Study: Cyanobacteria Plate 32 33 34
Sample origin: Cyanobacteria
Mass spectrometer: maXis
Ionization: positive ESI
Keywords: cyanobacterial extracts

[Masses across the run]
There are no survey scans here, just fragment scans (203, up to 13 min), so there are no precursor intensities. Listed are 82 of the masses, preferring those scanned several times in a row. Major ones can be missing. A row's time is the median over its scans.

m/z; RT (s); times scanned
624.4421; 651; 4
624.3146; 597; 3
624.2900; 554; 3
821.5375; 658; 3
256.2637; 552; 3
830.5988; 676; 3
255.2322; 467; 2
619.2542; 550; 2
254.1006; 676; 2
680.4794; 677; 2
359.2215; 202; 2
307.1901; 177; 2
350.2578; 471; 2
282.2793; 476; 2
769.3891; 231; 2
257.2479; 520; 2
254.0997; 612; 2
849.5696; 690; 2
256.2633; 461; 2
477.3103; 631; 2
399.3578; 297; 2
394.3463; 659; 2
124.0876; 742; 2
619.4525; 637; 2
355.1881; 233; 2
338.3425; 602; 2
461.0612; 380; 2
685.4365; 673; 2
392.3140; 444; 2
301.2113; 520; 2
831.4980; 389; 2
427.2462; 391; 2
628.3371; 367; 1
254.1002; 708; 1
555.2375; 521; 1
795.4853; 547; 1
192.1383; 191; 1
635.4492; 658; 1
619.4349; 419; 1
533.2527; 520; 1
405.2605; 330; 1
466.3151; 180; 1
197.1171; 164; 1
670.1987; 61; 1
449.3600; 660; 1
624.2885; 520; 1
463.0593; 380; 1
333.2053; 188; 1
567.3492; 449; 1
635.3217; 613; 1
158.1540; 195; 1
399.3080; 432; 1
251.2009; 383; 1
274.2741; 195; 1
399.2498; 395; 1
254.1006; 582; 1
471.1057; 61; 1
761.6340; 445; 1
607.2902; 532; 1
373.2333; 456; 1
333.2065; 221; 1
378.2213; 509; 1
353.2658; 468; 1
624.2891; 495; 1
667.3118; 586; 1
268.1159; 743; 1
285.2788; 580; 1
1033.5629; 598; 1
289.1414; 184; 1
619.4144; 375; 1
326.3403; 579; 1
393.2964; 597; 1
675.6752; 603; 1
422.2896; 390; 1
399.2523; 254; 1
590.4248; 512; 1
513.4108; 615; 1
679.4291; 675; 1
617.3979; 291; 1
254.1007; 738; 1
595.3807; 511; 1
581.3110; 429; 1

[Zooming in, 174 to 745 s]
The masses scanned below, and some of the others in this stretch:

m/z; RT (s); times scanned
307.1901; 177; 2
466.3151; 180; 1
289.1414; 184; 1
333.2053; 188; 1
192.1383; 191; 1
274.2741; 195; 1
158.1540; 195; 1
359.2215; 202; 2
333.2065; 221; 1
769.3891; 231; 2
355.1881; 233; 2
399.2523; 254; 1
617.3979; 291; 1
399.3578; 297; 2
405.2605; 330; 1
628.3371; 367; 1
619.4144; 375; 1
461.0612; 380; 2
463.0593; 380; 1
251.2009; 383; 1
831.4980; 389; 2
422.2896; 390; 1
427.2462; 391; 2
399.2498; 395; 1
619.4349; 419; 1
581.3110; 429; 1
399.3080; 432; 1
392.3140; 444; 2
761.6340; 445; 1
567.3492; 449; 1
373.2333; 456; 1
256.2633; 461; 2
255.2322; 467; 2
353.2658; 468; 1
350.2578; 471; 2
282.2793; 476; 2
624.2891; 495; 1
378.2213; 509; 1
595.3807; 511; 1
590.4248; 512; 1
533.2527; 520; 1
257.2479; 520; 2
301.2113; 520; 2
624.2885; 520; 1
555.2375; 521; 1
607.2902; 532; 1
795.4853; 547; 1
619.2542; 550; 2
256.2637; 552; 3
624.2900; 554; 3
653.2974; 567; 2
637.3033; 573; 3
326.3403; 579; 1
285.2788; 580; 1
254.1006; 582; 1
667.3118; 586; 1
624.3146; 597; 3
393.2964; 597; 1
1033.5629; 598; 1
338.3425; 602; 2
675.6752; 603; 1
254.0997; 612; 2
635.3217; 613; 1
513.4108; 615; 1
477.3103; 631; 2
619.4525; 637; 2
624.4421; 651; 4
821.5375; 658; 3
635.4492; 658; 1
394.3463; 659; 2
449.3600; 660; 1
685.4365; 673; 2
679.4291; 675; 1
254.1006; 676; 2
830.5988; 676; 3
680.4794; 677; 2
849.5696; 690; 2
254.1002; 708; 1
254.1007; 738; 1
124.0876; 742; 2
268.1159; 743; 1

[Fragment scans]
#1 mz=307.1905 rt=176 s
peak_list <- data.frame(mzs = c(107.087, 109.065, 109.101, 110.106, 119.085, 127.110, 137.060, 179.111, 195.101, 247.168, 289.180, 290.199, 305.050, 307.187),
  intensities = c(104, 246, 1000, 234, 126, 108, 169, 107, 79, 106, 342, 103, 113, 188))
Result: Composition C18H27O4+; not identified further. A better scan would help confirm this.
Structure candidates for C18H26O4 [M+H]+, most likely first: CC(=O)C=CC=C(C)C(=O)CC12OC1(C)CC(O)CC2(C)C, p=0.11 | CC1(C)CCCC(C)(C(=O)CCc2ccoc2)C1CC(=O)O, p=0.03 | none of these, p=0.86
Peaks: 307.187 C18H27O4+ (precursor) | 289.180 C18H25O3+ (loss of H2O) | 247.168 C16H23O2+ (loss of C2H4O2) | 195.101 C11H15O3+ (loss of C7H12O) | 137.060 C8H9O2+ (loss of C10H18O2) | 119.085 C9H11+ (loss of C9H16O4) | 109.101 C8H13+ (loss of C10H14O4) | 109.065 C7H9O+ (loss of C11H18O3)

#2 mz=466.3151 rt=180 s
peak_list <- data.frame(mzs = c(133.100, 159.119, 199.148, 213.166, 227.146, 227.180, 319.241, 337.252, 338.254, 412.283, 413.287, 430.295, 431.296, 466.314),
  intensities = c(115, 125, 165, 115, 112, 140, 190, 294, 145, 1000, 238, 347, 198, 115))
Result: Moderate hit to glycocholic acid, CC(CCC(=O)NCC(=O)O)C1CCC2C3C(O)CC4CC(O)CCC4(C)C3CC(O)C12C; C26H43NO6 as [M+H]+. The formula is firmer than the structure. Class: Steroids and steroid derivatives.
Peaks: 466.314 C26H44NO6+ (precursor) | 430.295 C26H40NO4+ (loss of 2 H2O) | 412.283 C26H38NO3+ (loss of 3 H2O) | 337.252 C24H33O+ | 319.241 C24H31+ | 227.180 C17H23+ | 199.148 C15H19+

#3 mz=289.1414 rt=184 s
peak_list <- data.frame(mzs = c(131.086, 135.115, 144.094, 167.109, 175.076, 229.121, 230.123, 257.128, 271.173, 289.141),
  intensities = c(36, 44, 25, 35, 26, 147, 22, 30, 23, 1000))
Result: Likely formula C15H22O4 ([M+Na]+, ion C15H22NaO4+).
Peaks: 289.141 C15H22NaO4+ (precursor) | 229.121 C13H18NaO2+ (loss of C2H4O2) | 175.076 C11H11O2+ | 144.094 C11H12+• | 131.086 C10H11+ (loss of C5H11NaO4)

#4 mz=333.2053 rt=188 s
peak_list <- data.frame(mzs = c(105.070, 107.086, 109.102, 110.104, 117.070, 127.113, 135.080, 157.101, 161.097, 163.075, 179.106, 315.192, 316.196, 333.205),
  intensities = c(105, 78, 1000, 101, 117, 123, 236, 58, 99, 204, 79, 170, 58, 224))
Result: Composition C20H29O4+; not identified further.
Peaks: 333.205 C20H29O4+ (precursor) | 179.106 C11H15O2+ (loss of C9H14O2) | 163.075 C10H11O2+ (loss of C10H18O2) | 161.097 C11H13O+ (loss of C9H16O3) | 157.101 C12H13+ (loss of C8H16O4) | 135.080 C9H11O+ (loss of C11H18O3) | 117.070 C9H9+ | 109.102 C8H13+ | 107.086 C8H11+ | 105.070 C8H9+

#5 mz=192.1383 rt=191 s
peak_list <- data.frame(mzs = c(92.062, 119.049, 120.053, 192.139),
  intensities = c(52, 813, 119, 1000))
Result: Composition C12H18NO+; not identified further. Likely class: Benzene and substituted derivatives.
Peaks: 192.139 C12H18NO+ (precursor) | 119.049 C8H7O+ (loss of C4H11N)

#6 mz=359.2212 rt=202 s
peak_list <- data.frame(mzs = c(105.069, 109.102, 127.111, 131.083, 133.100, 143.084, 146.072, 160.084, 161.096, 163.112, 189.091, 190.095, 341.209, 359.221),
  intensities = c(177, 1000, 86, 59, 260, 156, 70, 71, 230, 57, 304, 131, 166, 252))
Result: Likely formula C22H30O4 ([M+H]+, ion C22H31O4+).
Structure candidates for C22H30O4 [M+H]+, most likely first: CC(C=CC=C(C)C(=O)CC12OC1(C)CC(O)CC2(C)C)=CC=CC=O (in silico), p=0.11 | none of these, p=0.89
Peaks: 359.221 C22H31O4+ (precursor) | 341.209 C22H29O3+ (loss of H2O) | 189.091 C12H13O2+ (loss of C10H18O2) | 163.112 C11H15O+ (loss of C11H16O3) | 161.096 C11H13O+ (loss of C11H18O3) | 133.100 C10H13+ | 127.111 C8H15O+ | 109.102 C8H13+ | 105.069 C8H9+

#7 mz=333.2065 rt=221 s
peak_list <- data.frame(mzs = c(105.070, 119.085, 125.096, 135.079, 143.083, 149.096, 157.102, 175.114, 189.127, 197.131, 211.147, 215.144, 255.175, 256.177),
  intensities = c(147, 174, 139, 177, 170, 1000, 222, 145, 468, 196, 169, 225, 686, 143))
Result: Composition C20H29O4+; not identified further.
Peaks: 255.175 C18H23O+ (loss of C2H6O3) | 215.144 C15H19O+ (loss of C5H10O3) | 211.147 C16H19+ (loss of C4H10O4) | 197.131 C15H17+ (loss of C5H12O4) | 189.127 C13H17O+ (loss of C7H12O3) | 157.102 C12H13+ (loss of C8H16O4) | 149.096 C10H13O+ (loss of C10H16O3) | 125.096 C8H13O+ | 119.085 C9H11+ | 105.070 C8H9+

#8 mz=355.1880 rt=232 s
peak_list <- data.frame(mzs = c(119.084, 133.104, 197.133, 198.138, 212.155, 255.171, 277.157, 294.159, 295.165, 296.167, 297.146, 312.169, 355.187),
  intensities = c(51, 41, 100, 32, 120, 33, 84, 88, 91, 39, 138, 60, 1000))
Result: Likely formula C20H28O4 ([M+Na]+, ion C20H28NaO4+).
Structure candidates for C20H28O4 [M+Na]+, most likely first: CC(=O)C=CC=C(C)C=C=C1C(C)(C)CC(OC(C)=O)CC1(C)O, p=0.14 | C=CC(O)C#CC#CC(O)C=CCCCCCCCCOC(C)=O, p=0.07 | CC(=O)OC1CCC2C3CCC4=C(O)C(=O)CCC4C3CCC12C, p=0.05 | CC(=O)OC1CCC2C3CCC45CC(=O)CCC4(O5)C3CCC12C, p=0.03 | CC(=O)OC1CCC2C3CCC4=CC(=O)CCC4(O)C3CCC12C, p=0.03 | none of these, p=0.68
Peaks: 355.187 C20H28NaO4+ (precursor) | 312.169 C18H25NaO3+• | 297.146 C17H22NaO3+ (loss of C3H6O) | 295.165 C18H24NaO2+ (loss of C2H4O2) | 255.171 C16H24NaO+ (loss of C4H4O3) | 212.155 C16H20+• | 197.133 C15H17+ (loss of C5H11NaO4) | 119.084 C9H11+

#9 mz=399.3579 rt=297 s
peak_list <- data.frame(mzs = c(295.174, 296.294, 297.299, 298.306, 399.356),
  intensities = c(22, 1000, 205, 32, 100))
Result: [M+H]+ of C23H46N2O3; probably pendecamaine, CCCCCCCCCCCCCCCC(=O)NCCC[N+](C)(C)CC(=O)[O-] or a near isomer. Likely class: Carboxylic acids and derivatives.
Peaks: 399.356 C23H47N2O3+ (precursor) | 296.294 C19H38NO+ (loss of C4H9NO2)

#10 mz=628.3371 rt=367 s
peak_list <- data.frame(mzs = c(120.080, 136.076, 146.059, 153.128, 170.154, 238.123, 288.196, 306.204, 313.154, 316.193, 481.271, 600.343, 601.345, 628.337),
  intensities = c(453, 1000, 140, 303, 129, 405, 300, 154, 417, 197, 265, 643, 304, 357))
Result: Mass differences fit CO to 600.343. Low-mass fragments fit 153.128 C10H17O+, 136.076 C8H10NO+, 120.080 C8H10N+.

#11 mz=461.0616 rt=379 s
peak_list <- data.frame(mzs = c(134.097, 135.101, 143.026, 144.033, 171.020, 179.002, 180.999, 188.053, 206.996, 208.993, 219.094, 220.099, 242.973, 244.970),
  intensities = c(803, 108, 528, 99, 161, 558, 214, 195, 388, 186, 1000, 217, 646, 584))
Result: [M+H]+ of C20H23Cl3N2O2S; best candidate, uncertain: Barbamide, COC(=CC(=O)N(C)C(Cc1ccccc1)c1nccs1)CC(C)C(Cl)(Cl)Cl.
Structure candidates for C20H23Cl3N2O2S [M+H]+, most likely first: Barbamide, COC(=CC(=O)N(C)C(Cc1ccccc1)c1nccs1)CC(C)C(Cl)(Cl)Cl, p=0.55 | none of these, p=0.45
Peaks: 244.970 C9H7Cl2N2S+ | 242.973 C9H5Cl2N2O2+ | 188.053 C11H10NS+ | 179.002 C7H9Cl2O+ | 143.026 C7H8ClO+ | 134.097 C9H12N+

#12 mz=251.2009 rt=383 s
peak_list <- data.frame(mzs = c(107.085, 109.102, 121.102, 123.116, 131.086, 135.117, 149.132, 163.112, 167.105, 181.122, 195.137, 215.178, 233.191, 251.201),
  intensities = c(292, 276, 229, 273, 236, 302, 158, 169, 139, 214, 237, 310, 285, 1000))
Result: Likely formula C16H26O2 ([M+H]+, ion C16H27O2+).
Peaks: 251.201 C16H27O2+ (precursor) | 233.191 C16H25O+ (loss of H2O) | 215.178 C16H23+ (loss of 2 H2O) | 195.137 C12H19O2+ (loss of C4H8) | 181.122 C11H17O2+ (loss of C5H10) | 163.112 C11H15O+ (loss of C5H12O) | 149.132 C11H17+ (loss of C5H10O2) | 135.117 C10H15+ (loss of C6H12O2) | 131.086 C10H11+ | 123.116 C9H15+ (loss of C7H12O2) | 121.102 C9H13+ (loss of C7H14O2) | 109.102 C8H13+ (loss of C8H14O2) | 107.085 C8H11+ (loss of C8H16O2)

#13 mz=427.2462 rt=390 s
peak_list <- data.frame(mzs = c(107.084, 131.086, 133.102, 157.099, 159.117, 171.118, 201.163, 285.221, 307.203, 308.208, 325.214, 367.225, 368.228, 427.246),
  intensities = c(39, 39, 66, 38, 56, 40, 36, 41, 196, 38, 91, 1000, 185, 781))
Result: Likely formula C24H36O5 ([M+Na]+, ion C24H36NaO5+).
Peaks: 427.246 C24H36NaO5+ (precursor) | 367.225 C22H32NaO3+ (loss of C2H4O2) | 325.214 C20H30NaO2+ (loss of C4H6O3) | 307.203 C20H28NaO+ (loss of C4H8O4) | 285.221 C20H29O+ (loss of C4H7NaO4) | 159.117 C12H15+

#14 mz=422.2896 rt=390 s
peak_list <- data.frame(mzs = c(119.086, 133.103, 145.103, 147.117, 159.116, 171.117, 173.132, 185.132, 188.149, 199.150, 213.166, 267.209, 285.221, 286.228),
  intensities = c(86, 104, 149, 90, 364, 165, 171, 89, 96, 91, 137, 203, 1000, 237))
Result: Comes out with scan 13, and the two masses fit one molecule, C24H36O5, as [M+Na]+ there and [M+NH4]+ here. The ion is then C24H40NO5+.
Peaks: 286.228 C20H30O+• | 285.221 C20H29O+ (loss of C4H11NO4) | 185.132 C14H17+ | 173.132 C13H17+ | 171.117 C13H15+ | 159.116 C12H15+ | 147.117 C11H15+ | 119.086 C9H11+

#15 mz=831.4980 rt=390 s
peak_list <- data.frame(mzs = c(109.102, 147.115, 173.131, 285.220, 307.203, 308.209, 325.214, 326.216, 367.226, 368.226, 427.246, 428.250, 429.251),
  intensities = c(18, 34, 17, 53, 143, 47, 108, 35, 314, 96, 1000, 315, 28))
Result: Appears at about the same time as scan 13, and together they fit one molecule, C24H36O5, as [M+Na]+ there and [2M+Na]+ here. So this ion is probably C48H72NaO10+.
Peaks: 325.214 C20H30NaO2+ | 307.203 C20H28NaO+

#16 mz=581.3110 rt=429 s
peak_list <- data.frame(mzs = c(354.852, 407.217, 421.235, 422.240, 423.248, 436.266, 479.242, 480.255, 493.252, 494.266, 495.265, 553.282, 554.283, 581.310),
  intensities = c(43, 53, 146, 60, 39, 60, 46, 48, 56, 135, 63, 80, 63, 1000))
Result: Likely formula C35H40N4O4 ([M+H]+, ion C35H41N4O4+).
Peaks: 581.310 C35H41N4O4+ (precursor) | 553.282 C33H37N4O4+ (loss of C2H4) | 495.265 C32H35N2O3+ (loss of C3H6N2O) | 494.266 C33H36NO3+ (loss of C2H5N3O) | 493.252 C35H31N3+• | 480.255 C32H34NO3+ (loss of C3H7N3O) | 479.242 C30H31N4O2+ (loss of C5H10O2) | 436.266 C31H34NO+ (loss of C4H7N3O3) | 421.235 C27H33O4+ (loss of C8H8N4) | 407.217 C24H29N3O3+•

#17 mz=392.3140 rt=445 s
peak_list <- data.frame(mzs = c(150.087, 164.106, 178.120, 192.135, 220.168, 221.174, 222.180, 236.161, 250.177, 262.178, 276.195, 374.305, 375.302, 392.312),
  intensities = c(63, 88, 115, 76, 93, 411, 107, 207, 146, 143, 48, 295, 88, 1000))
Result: Ranked ion formulas (unconfirmed): C22H43NNaO3+ 0.08.

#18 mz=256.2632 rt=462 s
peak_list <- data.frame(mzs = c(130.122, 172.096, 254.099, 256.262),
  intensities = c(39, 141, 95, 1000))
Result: Best ion formula, uncertain: C16H34NO+.

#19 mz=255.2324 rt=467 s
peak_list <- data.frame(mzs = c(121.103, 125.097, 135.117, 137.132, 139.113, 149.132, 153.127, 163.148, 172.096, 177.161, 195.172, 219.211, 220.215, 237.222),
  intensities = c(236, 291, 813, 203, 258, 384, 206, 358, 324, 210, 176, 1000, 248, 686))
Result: Composition C16H31O2+; not identified further. A better scan would help confirm this.
Peaks: 237.222 C16H29O+ (loss of H2O) | 219.211 C16H27+ (loss of 2 H2O) | 153.127 C10H17O+ (loss of C6H14O) | 137.132 C10H17+ (loss of C6H14O2) | 135.117 C10H15+ | 125.097 C8H13O+ (loss of C8H18O)

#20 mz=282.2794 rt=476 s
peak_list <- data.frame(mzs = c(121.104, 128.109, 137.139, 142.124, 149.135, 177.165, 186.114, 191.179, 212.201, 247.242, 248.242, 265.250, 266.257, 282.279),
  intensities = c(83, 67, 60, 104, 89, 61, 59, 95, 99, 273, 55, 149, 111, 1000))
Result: Likely formula C18H35NO ([M+H]+, ion C18H36NO+).

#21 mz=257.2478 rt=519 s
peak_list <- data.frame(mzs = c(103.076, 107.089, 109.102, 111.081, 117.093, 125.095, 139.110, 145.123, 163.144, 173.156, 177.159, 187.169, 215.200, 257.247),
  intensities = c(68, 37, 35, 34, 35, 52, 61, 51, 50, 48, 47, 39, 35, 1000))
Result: Likely formula C16H32O2 ([M+H]+, ion C16H33O2+).

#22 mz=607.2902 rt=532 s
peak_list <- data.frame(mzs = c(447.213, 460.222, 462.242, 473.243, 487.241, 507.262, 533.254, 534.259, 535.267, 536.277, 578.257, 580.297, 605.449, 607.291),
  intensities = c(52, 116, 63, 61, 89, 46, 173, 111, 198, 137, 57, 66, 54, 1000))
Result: Best ion formula, uncertain: C36H39N4O5+. Another ion of the same compound would help confirm this.
Peaks: 607.291 C36H39N4O5+ (precursor) | 536.277 C35H38NO4+ (loss of CHN3O) | 535.267 C33H35N4O3+ (loss of C3H4O2) | 534.259 C33H34N4O3+• | 533.254 C33H33N4O3+ (loss of C3H6O2) | 473.243 C29H33N2O4+ (loss of C7H6N2O) | 462.242 C32H32NO2+ (loss of C4H7N3O3) | 460.222 C27H30N3O4+ (loss of C9H9NO)

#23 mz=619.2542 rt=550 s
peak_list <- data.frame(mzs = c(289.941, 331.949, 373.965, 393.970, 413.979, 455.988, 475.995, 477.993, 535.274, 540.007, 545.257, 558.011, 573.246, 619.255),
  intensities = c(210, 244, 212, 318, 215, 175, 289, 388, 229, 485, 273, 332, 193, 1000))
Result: Mass differences fit CH2O2 to 573.246.

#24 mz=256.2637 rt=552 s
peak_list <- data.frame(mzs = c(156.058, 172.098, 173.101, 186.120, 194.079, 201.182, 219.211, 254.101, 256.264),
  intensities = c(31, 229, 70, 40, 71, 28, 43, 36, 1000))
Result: Best ion formula, uncertain: C16H34NO+.

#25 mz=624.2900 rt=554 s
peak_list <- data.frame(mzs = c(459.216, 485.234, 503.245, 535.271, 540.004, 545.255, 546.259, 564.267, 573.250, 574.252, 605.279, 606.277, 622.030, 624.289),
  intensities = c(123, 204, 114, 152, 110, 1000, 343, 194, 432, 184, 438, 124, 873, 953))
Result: Mass differences fit H2O to 606.277, C2H4O2 to 564.267.

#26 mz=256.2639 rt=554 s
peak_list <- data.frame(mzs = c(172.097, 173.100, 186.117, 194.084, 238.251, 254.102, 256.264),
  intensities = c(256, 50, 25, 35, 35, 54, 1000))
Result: Best ion formula, uncertain: C16H34NO+.

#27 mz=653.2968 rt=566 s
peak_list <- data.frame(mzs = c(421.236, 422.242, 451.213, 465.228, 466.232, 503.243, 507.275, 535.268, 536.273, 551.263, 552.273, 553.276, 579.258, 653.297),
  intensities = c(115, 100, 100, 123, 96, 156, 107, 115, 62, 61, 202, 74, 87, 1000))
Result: Likely formula C37H40N4O7 ([M+H]+, ion C37H41N4O7+). Likely class: Tetrapyrroles and derivatives.
Peaks: 653.297 C37H41N4O7+ (precursor) | 579.258 C34H35N4O5+ (loss of C3H6O2) | 551.263 C33H35N4O4+ (loss of C4H6O3) | 466.232 C26H32N3O5+ (loss of C11H9NO2) | 422.242 C25H32N3O3+

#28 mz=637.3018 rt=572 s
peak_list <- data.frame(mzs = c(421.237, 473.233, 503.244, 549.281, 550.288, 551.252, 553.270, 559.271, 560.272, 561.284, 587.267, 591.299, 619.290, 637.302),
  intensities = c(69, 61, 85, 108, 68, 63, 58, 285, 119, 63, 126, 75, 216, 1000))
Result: Best ion formula, uncertain: C37H41N4O6+. Likely class: Tetrapyrroles and derivatives.
Structure candidates for C37H40N4O6 [M+H]+, most likely first: C=CC12C=C(C)C(O)(C=C3N=C(C=C4N=C(C=c5cc(C)c([nH]5)=C1)C(C)=C4C(=CCC=O)CC(=O)OC)C(CCC(=O)OC)=C3C)N2, p=0.22 | C=CC12C=C(C=CCC=O)C(O)(C=C3N=C(C=C4N=C(C=c5cc(C)c([nH]5)=C1)C(C)=C4CCC(=O)OC)C(CCC(=O)OC)=C3C)N2, p=0.03 | CC(=O)C(C(C)=O)C(C)c1c(C)c2cc3cc(C)c(cc4nc(cc5nc(cc1[nH]2)C(C)=C5CCC(=O)O)C(CCC(=O)O)=C4C)[nH]3, p=0.03 | none of these, p=0.72
Peaks: 637.302 C37H41N4O6+ (precursor) | 619.290 C37H39N4O5+ (loss of H2O) | 591.299 C36H39N4O4+ (loss of CH2O2) | 587.267 C36H35N4O4+ | 561.284 C35H37N4O3+ (loss of C2H4O3) | 559.271 C35H35N4O3+ (loss of C2H6O3) | 553.270 C34H37N2O5+ (loss of C3H4N2O) | 551.252 C34H35N2O5+ (loss of C3H6N2O)

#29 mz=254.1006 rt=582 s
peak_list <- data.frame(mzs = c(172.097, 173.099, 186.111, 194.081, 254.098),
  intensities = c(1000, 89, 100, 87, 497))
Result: Likely formula C10H17NO5 ([M+Na]+, ion C10H17NNaO5+). Likely class: Carboxylic acids and derivatives.
Structure candidates for C10H17NO5 [M+Na]+, most likely first: 2-[acetyl(2-acetyloxyethyl)amino]ethyl acetate, CC(=O)OCCN(CCOC(C)=O)C(C)=O, p=0.42 | (2-acetamido-3-acetyloxybutyl) acetate, CC(=O)NC(COC(C)=O)C(C)OC(C)=O, p=0.04 | CC(=O)OCC(COC(C)=O)N(C)C(C)=O (in silico), p=0.03 | none of these, p=0.51
Peaks: 254.098 C10H17NNaO5+ (precursor) | 194.081 C10H12NO3+ | 172.097 C8H14NO3+ (loss of C2H3NaO2)

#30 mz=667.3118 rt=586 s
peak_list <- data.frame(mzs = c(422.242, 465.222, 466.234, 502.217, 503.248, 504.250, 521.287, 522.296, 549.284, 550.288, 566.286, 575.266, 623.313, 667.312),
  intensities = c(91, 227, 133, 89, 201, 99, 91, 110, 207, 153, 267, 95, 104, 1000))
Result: Likely formula C38H42N4O7 ([M+H]+, ion C38H43N4O7+). A better scan would help confirm this.
Structure candidates for C38H42N4O7 [M+H]+, most likely first: C=Cc1c(C)c2cc3nc(c4c5nc(cc6[nH]c(cc1[nH]2)c(C)c6CC)C(C)=C5C(=O)OC4(O)C(=O)OCC)C(CCC(=O)OCC)C3C, p=0.36 | COC(=O)CCC1=C(C)C2=NC1=CC1=NC(=Cc3[nH]c(c(=C(C)O)c3C)=CC3=NC(=C2)C(CCC(=O)OC)=C3C)C(C)=C1CCC(=O)OC, p=0.05 | CCOC(=O)CC(O)=c1c(C)c2[nH]c1=CC1=NC(=CC3=NC(=CC4=NC(=C2)C(C)=C4CCC(=O)OC)C(CCC(=O)OC)=C3C)C(C)=C1C, p=0.03 | none of these, p=0.56
Peaks: 667.312 C38H43N4O7+ (precursor) | 575.266 C35H35N4O4+ (loss of C3H8O3) | 502.217 C37H28NO+ | 466.234 C26H32N3O5+ | 465.222 C35H29O+ | 422.242 C25H32N3O3+

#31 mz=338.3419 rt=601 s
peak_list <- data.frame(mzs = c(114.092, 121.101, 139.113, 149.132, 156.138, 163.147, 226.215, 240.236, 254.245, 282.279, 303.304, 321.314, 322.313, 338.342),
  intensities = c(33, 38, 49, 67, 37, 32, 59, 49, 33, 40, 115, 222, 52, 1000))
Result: Tentatively the lipid FA 22:1 amide (C22H43NO, [M+H]+).
Peaks: 338.342 C22H44NO+ (precursor) | 321.314 C22H41O+ (loss of NH3) | 303.304 C22H39+ (loss of H2O + NH3) | 282.279 C18H36NO+ (loss of C4H8) | 226.215 C14H28NO+ (loss of C8H16) | 163.147 C12H19+ | 156.138 C9H18NO+ (loss of C13H26) | 149.132 C11H17+ | 121.101 C9H13+ | 114.092 C6H12NO+

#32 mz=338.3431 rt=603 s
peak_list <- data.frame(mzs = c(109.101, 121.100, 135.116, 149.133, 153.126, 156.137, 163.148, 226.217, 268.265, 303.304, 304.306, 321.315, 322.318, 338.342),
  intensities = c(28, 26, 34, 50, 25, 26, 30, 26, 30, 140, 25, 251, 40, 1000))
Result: Composition C22H44NO+; not identified further. Likely class: Fatty Acyls.
Peaks: 338.342 C22H44NO+ (precursor) | 321.315 C22H41O+ (loss of NH3) | 303.304 C22H39+ (loss of H2O + NH3) | 268.265 C17H34NO+ (loss of C5H10) | 226.217 C14H28NO+ (loss of C8H16) | 163.148 C12H19+ | 156.137 C9H18NO+ (loss of C13H26) | 153.126 C10H17O+ (loss of C12H27N) | 149.133 C11H17+ | 135.116 C10H15+ | 121.100 C9H13+ | 109.101 C8H13+

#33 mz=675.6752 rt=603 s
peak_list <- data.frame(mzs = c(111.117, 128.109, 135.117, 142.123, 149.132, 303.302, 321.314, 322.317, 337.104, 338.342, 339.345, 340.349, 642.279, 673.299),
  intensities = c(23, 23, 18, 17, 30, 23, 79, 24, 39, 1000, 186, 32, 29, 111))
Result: Comes out with scan 31, and together they fit one molecule, C22H43NO, as [M+H]+ there and [2M+H]+ here. That would make the ion C44H87N2O2+.
Peaks: 338.342 C22H44NO+ | 321.314 C22H41O+

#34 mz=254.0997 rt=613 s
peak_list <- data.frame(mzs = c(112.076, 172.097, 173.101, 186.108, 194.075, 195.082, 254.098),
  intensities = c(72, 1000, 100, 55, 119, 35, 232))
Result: Likely formula C10H17NO5 ([M+Na]+, ion C10H17NNaO5+). Likely class: Carboxylic acids and derivatives.
Structure candidates for C10H17NO5 [M+Na]+, most likely first: 2-[acetyl(2-acetyloxyethyl)amino]ethyl acetate, CC(=O)OCCN(CCOC(C)=O)C(C)=O, p=0.42 | (2-acetamido-3-acetyloxybutyl) acetate, CC(=O)NC(COC(C)=O)C(C)OC(C)=O, p=0.04 | CC(=O)OCC(COC(C)=O)N(C)C(C)=O (in silico), p=0.03 | none of these, p=0.51
Peaks: 254.098 C10H17NNaO5+ (precursor) | 172.097 C8H14NO3+ (loss of C2H3NaO2) | 112.076 C6H10NO+ (loss of C4H7NaO4)

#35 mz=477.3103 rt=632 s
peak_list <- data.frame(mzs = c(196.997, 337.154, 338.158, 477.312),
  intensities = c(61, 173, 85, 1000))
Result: Tentatively bis(8-methylnonyl) phenyl phosphate, CC(C)CCCCCCCOP(=O)(OCCCCCCCC(C)C)Oc1ccccc1 or a related isomer (C26H47O4P, [M+Na]+).
Structure candidates for C26H47O4P [M+Na]+, most likely first: bis(8-methylnonyl) phenyl phosphate, CC(C)CCCCCCCOP(=O)(OCCCCCCCC(C)C)Oc1ccccc1, p=0.41 | didecyl phenyl phosphate, CCCCCCCCCCOP(=O)(OCCCCCCCCCC)Oc1ccccc1, p=0.22 | (4-hydroxyphenyl) bis(8-methylnonyl) phosphite, CC(C)CCCCCCCOP(OCCCCCCCC(C)C)Oc1ccc(O)cc1, p=0.05 | none of these, p=0.32
Peaks: 477.312 C26H47NaO4P+ (precursor) | 337.154 C16H27NaO4P+ (loss of C10H20) | 196.997 C6H7NaO4P+

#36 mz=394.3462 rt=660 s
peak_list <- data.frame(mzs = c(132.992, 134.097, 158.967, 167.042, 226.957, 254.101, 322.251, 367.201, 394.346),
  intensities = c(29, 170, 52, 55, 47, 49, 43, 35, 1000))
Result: [M+H]+ of C28H43N, probably DODPA, CC(C)(C)CC(C)(C)c1ccc(Nc2ccc(C(C)(C)CC(C)(C)C)cc2)cc1.

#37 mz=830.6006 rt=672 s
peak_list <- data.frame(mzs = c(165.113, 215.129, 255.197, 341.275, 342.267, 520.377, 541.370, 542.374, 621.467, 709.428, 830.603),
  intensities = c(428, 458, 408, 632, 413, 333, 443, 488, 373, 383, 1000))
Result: Best ion formula, uncertain: C45H84NO12+. A better scan would help confirm this.

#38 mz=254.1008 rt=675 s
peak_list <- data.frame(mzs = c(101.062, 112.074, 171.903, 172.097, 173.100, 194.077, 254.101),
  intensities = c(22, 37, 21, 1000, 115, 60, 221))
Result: Best ion formula, uncertain: C10H17NNaO5+. Likely class: Carboxylic acids and derivatives. A better scan would help confirm this.
Structure candidates for C10H17NO5 [M+Na]+, most likely first: 2-[acetyl(2-acetyloxyethyl)amino]ethyl acetate, CC(=O)OCCN(CCOC(C)=O)C(C)=O, p=0.25 | CC(=O)OC1CN2CCC(O)C2C(O)C1O, p=0.05 | (2-acetamido-3-acetyloxy-2-methylpropyl) acetate, CC(=O)NC(C)(COC(C)=O)COC(C)=O, p=0.03 | none of these, p=0.67
Peaks: 254.101 C10H17NNaO5+ (precursor) | 172.097 C8H14NO3+ (loss of C2H3NaO2)

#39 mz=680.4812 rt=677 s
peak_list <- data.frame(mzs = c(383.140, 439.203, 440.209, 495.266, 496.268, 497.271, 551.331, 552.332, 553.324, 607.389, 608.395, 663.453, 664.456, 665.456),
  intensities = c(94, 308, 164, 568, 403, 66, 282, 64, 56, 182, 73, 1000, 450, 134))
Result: [M+NH4]+ of C42H63O4P, probably Tris(2,4-di-tert-butylphenyl)phosphate, CC(C)(C)c1ccc(OP(=O)(Oc2ccc(C(C)(C)C)cc2C(C)(C)C)Oc2ccc(C(C)(C)C)cc2C(C)(C)C)c(C(C)(C)C)c1. Likely class: Organic phosphoric acids and derivatives.
Structure candidates for C42H63O4P [M+NH4]+, most likely first: Tris(2,4-di-tert-butylphenyl)phosphate, CC(C)(C)c1ccc(OP(=O)(Oc2ccc(C(C)(C)C)cc2C(C)(C)C)Oc2ccc(C(C)(C)C)cc2C(C)(C)C)c(C(C)(C)C)c1, p=0.78 | none of these, p=0.22
Peaks: 663.453 C42H64O4P+ (loss of NH3) | 607.389 C38H56O4P+ (loss of C4H11N) | 551.331 C34H48O4P+ (loss of C8H19N) | 495.266 C30H40O4P+ (loss of C12H27N) | 440.209 C26H33O4P+• | 439.203 C26H32O4P+ | 383.140 C22H24O4P+

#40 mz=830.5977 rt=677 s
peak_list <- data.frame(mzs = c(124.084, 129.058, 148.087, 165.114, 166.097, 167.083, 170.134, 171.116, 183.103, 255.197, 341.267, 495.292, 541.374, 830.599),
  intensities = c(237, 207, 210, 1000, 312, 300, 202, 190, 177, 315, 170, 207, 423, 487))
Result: Best ion formula, uncertain: C45H84NO12+. A better scan would help confirm this.
Peaks: 830.599 C45H84NO12+ (precursor) | 541.374 C30H53O8+ | 341.267 C20H37O4+ | 255.197 C18H25N+• | 171.116 C13H15+ | 165.114 C10H15NO+• | 148.087 C10H12O+•

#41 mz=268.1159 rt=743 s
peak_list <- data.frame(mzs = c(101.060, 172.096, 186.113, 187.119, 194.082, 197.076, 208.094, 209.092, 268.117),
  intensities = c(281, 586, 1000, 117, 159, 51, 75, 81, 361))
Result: Likely formula C11H19NO5 ([M+Na]+, ion C11H19NNaO5+). Likely class: Carboxylic acids and derivatives.
Structure candidates for C11H19NO5 [M+Na]+, most likely first: CCC(=O)OCCN(CCOC(C)=O)C(C)=O (in silico), p=0.11 | 2-[formyl(2-propanoyloxyethyl)amino]ethyl propanoate, CCC(=O)OCCN(C=O)CCOC(=O)CC, p=0.09 | none of these, p=0.80
Peaks: 268.117 C11H19NNaO5+ (precursor) | 208.094 C9H15NNaO3+ (loss of C2H4O2) | 194.082 C10H12NO3+ | 186.113 C9H16NO3+ (loss of C2H3NaO2) | 172.096 C8H14NO3+ (loss of C3H5NaO2) | 101.060 C5H9O2+ (loss of C6H10NNaO3)

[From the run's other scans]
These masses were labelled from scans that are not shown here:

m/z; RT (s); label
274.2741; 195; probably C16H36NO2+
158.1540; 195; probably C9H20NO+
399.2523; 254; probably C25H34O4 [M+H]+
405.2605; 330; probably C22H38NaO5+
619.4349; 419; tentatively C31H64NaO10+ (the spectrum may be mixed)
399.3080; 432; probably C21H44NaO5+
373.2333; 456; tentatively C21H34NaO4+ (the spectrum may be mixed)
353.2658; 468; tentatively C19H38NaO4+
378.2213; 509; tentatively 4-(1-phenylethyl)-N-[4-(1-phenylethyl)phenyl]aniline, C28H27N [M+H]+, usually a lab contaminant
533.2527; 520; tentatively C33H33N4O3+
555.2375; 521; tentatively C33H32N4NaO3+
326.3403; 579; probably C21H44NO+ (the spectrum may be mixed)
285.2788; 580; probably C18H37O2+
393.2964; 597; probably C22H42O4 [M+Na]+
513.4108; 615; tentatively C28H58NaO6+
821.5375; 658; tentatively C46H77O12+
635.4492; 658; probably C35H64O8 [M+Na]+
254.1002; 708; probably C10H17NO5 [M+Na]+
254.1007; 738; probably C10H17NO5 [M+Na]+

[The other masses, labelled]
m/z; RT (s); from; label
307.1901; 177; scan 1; probably C18H27O4+
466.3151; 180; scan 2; tentatively glycocholic acid or an isomer, C26H43NO6 [M+H]+
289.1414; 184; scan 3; probably C15H22O4 [M+Na]+
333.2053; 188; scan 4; C20H29O4+
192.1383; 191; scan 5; C12H18NO+
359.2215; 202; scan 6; probably C22H30O4 [M+H]+
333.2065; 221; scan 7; C20H29O4+
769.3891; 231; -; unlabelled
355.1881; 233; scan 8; probably C20H28O4 [M+Na]+
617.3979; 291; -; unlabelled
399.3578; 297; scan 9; likely pendecamaine or an isomer, C23H46N2O3 [M+H]+, usually a lab contaminant
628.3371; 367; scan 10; unlabelled
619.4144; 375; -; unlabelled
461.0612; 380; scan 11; tentatively Barbamide, C20H23Cl3N2O2S [M+H]+
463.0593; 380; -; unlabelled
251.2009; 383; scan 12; probably C16H26O2 [M+H]+
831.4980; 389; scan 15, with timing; probably [2M+Na]+ of the molecule that gives 422.2896 (C24H36O5)
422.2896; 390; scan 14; probably C24H36O5 [M+NH4]+
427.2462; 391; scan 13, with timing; probably [M+Na]+ of the molecule that gives 422.2896 (C24H36O5)
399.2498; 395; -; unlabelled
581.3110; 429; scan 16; probably C35H40N4O4 [M+H]+
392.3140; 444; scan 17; unlabelled
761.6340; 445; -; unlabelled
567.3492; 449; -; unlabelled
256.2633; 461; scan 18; tentatively C16H34NO+
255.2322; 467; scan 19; probably C16H31O2+
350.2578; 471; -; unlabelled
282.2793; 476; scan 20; probably C18H35NO [M+H]+
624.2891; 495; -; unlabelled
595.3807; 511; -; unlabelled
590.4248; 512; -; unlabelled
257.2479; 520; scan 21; probably C16H32O2 [M+H]+
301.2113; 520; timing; probably [M+2Na-H]+ of the molecule that gives 257.2479 (C16H32O2)
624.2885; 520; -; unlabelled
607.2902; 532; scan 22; tentatively C36H39N4O5+
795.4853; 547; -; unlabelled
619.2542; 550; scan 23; unlabelled
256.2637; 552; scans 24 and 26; tentatively C16H34NO+
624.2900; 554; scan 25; unlabelled
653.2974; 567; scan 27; probably C37H40N4O7 [M+H]+
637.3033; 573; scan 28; tentatively C37H41N4O6+
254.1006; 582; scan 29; probably C10H17NO5 [M+Na]+
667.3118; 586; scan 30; probably C38H42N4O7 [M+H]+
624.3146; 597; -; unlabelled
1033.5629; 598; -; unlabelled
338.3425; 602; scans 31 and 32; tentatively FA 22:1 amide, C22H43NO [M+H]+, usually a lab contaminant
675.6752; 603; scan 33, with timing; probably [2M+H]+ of the molecule that gives 338.3425 (tentatively FA 22:1 amide), usually a lab contaminant
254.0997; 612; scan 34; probably C10H17NO5 [M+Na]+
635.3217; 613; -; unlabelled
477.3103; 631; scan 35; tentatively bis(8-methylnonyl) phenyl phosphate or an isomer, C26H47O4P [M+Na]+, usually a lab contaminant
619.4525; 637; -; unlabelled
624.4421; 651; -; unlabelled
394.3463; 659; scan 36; likely DODPA, C28H43N [M+H]+, usually a lab contaminant
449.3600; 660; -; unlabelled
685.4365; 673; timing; probably [M+Na]+ of the molecule that gives 680.4794 (likely Tris(2,4-di-tert-butylphenyl)phosphate), usually a lab contaminant
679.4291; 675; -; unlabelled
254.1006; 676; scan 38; tentatively C10H17NNaO5+
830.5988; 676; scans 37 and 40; tentatively C45H84NO12+
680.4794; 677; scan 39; likely Tris(2,4-di-tert-butylphenyl)phosphate, C42H63O4P [M+NH4]+, usually a lab contaminant
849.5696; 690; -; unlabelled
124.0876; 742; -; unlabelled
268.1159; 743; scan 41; probably C11H19NO5 [M+Na]+

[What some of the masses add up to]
- At 390 s, 3 masses probably come from one molecule, C24H36O5: 422.2896 [M+NH4]+, 427.2462 [M+Na]+ and 831.4980 [2M+Na]+.
- At 520 s, 2 masses probably come from one molecule, C16H32O2: 257.2479 [M+H]+ and 301.2113 [M+2Na-H]+.
- At 602 s, 2 masses probably come from one molecule, tentatively FA 22:1 amide (C22H43NO), usually a lab contaminant: 338.3425 [M+H]+ and 675.6752 [2M+H]+.
- At 677 s, 2 masses probably come from one molecule, likely Tris(2,4-di-tert-butylphenyl)phosphate (C42H63O4P), usually a lab contaminant: 680.4794 [M+NH4]+ and 685.4365 [M+Na]+.